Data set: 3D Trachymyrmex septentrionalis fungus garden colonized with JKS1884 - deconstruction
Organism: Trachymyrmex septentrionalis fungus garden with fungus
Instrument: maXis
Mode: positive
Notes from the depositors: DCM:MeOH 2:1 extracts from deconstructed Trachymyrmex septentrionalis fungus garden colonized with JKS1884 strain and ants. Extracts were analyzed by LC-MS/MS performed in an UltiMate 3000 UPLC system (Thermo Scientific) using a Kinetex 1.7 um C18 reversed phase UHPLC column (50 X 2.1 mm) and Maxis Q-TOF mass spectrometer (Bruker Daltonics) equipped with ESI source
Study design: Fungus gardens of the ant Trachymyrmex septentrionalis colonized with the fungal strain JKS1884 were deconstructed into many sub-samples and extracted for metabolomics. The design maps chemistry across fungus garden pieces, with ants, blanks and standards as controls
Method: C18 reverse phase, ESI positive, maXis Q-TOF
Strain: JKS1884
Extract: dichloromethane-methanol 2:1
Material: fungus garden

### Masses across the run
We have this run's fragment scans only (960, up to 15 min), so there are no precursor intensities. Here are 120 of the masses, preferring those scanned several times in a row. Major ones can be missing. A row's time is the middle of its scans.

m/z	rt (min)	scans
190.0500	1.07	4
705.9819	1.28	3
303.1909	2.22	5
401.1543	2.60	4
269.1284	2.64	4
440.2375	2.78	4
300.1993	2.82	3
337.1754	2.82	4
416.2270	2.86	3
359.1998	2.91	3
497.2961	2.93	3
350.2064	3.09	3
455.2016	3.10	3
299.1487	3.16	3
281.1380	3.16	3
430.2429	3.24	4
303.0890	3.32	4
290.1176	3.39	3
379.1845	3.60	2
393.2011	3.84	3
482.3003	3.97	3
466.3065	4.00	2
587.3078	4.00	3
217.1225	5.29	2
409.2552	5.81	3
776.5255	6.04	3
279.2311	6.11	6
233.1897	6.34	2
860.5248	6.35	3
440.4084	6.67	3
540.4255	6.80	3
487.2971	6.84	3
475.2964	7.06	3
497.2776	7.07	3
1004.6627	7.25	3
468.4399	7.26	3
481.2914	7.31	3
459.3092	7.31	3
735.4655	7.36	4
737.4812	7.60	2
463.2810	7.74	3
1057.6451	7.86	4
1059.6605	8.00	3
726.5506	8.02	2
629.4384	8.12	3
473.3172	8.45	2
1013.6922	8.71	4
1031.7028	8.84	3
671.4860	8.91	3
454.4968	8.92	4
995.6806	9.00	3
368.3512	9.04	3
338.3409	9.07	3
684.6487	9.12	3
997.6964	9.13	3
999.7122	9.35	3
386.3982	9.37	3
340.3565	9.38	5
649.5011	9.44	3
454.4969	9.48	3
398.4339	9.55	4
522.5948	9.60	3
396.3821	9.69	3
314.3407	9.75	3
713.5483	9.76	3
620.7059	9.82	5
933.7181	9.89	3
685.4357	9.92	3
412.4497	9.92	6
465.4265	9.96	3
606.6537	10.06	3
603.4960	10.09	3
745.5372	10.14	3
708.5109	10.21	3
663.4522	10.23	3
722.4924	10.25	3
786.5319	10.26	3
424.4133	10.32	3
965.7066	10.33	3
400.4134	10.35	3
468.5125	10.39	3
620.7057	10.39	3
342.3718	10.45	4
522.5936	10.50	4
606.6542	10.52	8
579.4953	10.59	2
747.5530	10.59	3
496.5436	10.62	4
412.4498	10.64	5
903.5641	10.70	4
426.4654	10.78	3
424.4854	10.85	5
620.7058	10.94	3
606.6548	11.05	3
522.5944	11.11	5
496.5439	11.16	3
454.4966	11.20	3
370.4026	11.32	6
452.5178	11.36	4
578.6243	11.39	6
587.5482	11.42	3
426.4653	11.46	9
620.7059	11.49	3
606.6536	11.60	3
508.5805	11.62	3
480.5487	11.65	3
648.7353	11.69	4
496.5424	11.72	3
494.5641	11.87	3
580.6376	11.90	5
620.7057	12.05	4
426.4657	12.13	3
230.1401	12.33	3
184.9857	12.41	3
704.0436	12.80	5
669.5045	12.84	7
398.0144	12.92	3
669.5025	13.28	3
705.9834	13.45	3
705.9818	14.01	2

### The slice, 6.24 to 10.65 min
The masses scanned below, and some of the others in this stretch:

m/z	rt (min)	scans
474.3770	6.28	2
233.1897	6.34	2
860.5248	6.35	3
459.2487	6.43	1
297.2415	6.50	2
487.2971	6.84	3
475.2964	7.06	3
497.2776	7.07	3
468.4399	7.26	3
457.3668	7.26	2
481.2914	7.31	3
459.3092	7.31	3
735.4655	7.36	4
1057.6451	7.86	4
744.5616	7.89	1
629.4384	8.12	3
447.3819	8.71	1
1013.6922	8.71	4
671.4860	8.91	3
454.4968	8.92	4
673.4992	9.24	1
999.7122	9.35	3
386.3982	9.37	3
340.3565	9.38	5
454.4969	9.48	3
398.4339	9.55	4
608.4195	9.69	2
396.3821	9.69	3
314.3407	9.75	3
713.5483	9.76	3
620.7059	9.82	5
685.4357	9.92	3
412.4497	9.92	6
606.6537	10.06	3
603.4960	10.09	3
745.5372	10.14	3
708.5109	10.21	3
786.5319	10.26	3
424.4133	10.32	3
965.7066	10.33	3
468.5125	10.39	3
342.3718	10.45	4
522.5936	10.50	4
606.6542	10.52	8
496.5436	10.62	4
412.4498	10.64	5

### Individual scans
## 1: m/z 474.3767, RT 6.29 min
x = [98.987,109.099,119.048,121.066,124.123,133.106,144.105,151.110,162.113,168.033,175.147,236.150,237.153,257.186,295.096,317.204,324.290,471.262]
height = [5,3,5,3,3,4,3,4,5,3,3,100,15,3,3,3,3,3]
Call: Best ion formula, uncertain: C26H52NO6+. Confidence 0.82.
Peaks:
- 236.150 C10H22NO5+
- 162.113 C7H16NO3+
- 119.048 C8H7O+

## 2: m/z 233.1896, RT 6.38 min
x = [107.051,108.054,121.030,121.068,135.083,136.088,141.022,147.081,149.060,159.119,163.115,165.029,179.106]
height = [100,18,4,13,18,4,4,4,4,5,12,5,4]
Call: Best ion formula, uncertain: C16H25O+. A better scan would help confirm this. Some main peaks are unassigned, so the spectrum may be mixed.

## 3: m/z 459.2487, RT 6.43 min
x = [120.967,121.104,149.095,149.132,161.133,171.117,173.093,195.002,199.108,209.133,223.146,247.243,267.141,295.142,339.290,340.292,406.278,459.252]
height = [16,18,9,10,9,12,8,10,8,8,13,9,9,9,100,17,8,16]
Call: A weak lead: LPA 18:1, C21H41O7P, [M+Na]+. Another ion of the same compound would help confirm this. Confidence 0.67.
Peaks:
- 459.252 precursor
- 339.290 C19H40NaO3+
- 295.142 C14H25NaO3P+
- 247.243 C18H31+
- 209.133 C16H17+
- 171.117 C13H15+
- 161.133 C12H17+
- 149.132 C11H17+

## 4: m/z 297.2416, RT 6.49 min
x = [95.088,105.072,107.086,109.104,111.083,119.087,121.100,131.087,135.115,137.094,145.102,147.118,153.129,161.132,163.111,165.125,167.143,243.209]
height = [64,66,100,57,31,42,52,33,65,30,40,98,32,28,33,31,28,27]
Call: Composition C18H33O3+; not identified further. A better scan would help confirm this.

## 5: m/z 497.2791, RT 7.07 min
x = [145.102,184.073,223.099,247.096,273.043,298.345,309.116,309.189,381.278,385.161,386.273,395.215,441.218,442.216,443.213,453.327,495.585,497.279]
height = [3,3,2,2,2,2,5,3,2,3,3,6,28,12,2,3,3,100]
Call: Composition C28H43NaO4P+; not identified further. Another ion of the same compound would help confirm this. Confidence 0.95.
Peaks:
- 497.279 precursor
- 441.218 C24H35NaO4P+ (C4H8 lost)
- 145.102 C11H13+

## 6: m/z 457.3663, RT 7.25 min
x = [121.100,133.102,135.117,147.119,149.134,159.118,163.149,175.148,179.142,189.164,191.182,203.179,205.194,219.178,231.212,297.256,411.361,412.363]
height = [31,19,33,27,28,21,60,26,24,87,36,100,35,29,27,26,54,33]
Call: C30H49O3+; most likely C30H48O3 as [M+H]+. No structure assigned. Confidence 0.91.
Peaks:
- 411.361 C29H47O+ (CH2O2 lost)
- 231.212 C17H27+
- 203.179 C15H23+
- 189.164 C14H21+
- 175.148 C13H19+
- 163.149 C12H19+
- 159.118 C12H15+
- 135.117 C10H15+
- 133.102 C10H13+

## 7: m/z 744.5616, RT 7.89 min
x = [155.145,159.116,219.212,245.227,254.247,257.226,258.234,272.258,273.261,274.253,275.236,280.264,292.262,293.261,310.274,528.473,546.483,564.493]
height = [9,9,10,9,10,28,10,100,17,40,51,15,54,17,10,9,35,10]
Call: [M+H]+ of HexCer 35:2;O4, C41H77NO10. Confidence 0.91.
Peaks:
- 546.483 C39H62O+•
- 310.274 C19H36NO2+
- 280.264 C18H34NO+
- 275.236 C19H31O+
- 274.253 C19H32N+
- 272.258 C16H34NO2+
- 258.234 C19H30+•
- 257.226 C19H29+
- 254.247 C16H32NO+
- 245.227 C18H29+
- 219.212 C16H27+
- 159.116 C12H15+

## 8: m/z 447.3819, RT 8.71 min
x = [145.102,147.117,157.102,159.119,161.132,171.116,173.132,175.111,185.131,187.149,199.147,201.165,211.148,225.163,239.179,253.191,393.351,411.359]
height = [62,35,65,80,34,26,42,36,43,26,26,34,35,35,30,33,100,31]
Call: C29H51O3+; most likely C29H50O3 as [M+H]+. No structure assigned. Confidence 0.98. Class: Steroids and steroid derivatives.
Peaks:
- 393.351 C29H45+ (3 H2O lost)
- 239.179 C18H23+
- 211.148 C16H19+
- 201.165 C15H21+
- 187.149 C14H19+
- 175.111 C12H15O+
- 173.132 C13H17+
- 161.132 C12H17+
- 157.102 C12H13+
- 147.117 C11H15+
- 145.102 C11H13+

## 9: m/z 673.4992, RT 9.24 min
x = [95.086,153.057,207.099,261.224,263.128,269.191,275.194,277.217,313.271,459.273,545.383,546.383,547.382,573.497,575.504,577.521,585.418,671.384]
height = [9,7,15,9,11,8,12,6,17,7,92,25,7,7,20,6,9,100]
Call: Small ions: 95.086 C7H11+.

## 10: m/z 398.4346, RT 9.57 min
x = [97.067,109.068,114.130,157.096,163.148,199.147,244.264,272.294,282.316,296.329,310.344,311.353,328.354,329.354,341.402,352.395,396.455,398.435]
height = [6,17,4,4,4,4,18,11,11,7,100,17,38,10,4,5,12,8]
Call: Best ion formula, uncertain: C26H56NO+. A better scan would help confirm this.

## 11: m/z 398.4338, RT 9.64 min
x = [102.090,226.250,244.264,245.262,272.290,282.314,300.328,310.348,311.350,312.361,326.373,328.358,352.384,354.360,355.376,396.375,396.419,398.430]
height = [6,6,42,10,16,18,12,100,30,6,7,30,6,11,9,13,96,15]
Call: Best ion formula, uncertain: C26H56NO+. A better scan would help confirm this.

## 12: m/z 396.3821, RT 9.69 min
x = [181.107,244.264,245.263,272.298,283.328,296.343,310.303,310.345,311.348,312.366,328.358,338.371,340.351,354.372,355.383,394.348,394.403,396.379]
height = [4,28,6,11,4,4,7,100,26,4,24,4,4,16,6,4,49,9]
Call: Best ion formula, uncertain: C25H50NO2+. A better scan would help confirm this.

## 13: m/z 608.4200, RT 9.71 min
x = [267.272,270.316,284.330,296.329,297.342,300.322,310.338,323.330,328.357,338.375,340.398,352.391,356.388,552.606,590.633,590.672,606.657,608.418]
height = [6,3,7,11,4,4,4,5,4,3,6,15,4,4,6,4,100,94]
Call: Best ion formula, uncertain: C36H60NNaO3P+. Another ion of the same compound would help confirm this.

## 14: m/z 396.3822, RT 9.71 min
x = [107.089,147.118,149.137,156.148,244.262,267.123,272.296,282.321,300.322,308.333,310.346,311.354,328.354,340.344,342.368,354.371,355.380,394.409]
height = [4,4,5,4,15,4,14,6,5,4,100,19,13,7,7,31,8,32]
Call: Best ion formula, uncertain: C25H50NO2+. A better scan would help confirm this. Confidence 0.86.
Peaks:
- 310.346 C21H44N+ (C4H6O2 lost)
- 308.333 C21H42N+ (C4H8O2 lost)
- 272.296 C17H38NO+
- 147.118 C11H15+

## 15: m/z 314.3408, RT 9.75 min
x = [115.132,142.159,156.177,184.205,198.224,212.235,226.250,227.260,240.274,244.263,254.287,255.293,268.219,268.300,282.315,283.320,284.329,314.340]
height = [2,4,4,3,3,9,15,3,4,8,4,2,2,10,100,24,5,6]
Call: Tentative formulas, best first: C20H44NO+, score 0.52. If right, neutral C20H43NO, [M+H]+. Assuming C20H44NO+: assigned product ions: 282.315 C19H40N+, 268.300 C18H38N+, 244.263 C15H34NO+. Neutral losses: CH4O to 282.315.

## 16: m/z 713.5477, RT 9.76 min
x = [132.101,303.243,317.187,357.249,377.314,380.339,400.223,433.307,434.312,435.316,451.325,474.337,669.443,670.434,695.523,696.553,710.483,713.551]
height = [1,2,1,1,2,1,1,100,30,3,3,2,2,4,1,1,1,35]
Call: Best ion formula, uncertain: C46H74NaO4+. Confidence 0.63.
Peaks:
- 713.551 precursor
- 433.307 C28H42NaO2+

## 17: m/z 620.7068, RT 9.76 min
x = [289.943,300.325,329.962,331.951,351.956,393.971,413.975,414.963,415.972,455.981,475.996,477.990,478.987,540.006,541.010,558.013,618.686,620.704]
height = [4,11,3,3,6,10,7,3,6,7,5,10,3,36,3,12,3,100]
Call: Reads as inorganic or metal-containing ion. Confidence 0.80.

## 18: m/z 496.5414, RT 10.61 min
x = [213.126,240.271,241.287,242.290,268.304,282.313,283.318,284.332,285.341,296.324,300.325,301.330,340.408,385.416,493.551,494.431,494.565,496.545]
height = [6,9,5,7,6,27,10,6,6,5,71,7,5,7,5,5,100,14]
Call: Best ion formula, uncertain: C33H70NO+. A better scan would help confirm this.

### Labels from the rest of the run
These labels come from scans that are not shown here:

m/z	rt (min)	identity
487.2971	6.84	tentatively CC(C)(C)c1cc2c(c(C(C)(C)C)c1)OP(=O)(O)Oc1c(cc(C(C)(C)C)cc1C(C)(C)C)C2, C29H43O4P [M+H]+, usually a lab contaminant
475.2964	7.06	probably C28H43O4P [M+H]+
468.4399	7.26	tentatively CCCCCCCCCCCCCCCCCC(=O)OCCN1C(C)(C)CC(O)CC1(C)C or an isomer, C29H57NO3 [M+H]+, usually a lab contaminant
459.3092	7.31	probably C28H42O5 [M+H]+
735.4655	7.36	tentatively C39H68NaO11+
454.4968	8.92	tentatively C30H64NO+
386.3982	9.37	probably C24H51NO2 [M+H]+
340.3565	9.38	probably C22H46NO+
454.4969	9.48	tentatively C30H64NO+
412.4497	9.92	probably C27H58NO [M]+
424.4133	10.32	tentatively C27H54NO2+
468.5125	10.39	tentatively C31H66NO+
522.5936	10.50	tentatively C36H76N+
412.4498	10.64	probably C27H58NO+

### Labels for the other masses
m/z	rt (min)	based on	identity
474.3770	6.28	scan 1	tentatively C26H52NO6+
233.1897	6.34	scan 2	tentatively C16H25O+ (the spectrum may be mixed)
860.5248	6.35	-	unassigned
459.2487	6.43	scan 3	tentatively LPA 18:1, C21H41O7P [M+Na]+
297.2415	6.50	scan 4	probably C18H33O3+
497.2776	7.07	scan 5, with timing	probably [M+Na]+ of the molecule that gives 475.2964 (C28H43O4P)
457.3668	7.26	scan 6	probably C30H48O3 [M+H]+
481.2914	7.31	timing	probably [M+Na]+ of the molecule that gives 459.3092 (C28H42O5)
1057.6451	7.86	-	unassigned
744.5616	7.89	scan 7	HexCer 35:2;O4, C41H77NO10 [M+H]+
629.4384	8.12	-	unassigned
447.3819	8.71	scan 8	probably C29H50O3 [M+H]+
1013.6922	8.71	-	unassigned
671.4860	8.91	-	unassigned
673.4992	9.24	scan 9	unassigned
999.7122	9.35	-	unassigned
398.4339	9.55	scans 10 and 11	tentatively C26H56NO+
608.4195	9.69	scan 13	tentatively C36H60NNaO3P+
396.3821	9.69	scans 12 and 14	tentatively C25H50NO2+
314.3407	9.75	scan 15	unassigned
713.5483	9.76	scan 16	tentatively C46H74NaO4+
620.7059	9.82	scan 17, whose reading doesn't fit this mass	unassigned
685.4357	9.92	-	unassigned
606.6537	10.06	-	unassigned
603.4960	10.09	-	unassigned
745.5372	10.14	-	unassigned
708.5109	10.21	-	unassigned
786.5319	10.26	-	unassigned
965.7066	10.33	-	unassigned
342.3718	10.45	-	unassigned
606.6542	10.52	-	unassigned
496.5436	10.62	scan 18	tentatively C33H70NO+

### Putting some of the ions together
- At 7.06 min, 2 masses probably come from one molecule, C28H43O4P: 475.2964 [M+H]+ and 497.2776 [M+Na]+.
- At 7.31 min, 2 masses probably come from one molecule, C28H42O5: 459.3092 [M+H]+ and 481.2914 [M+Na]+.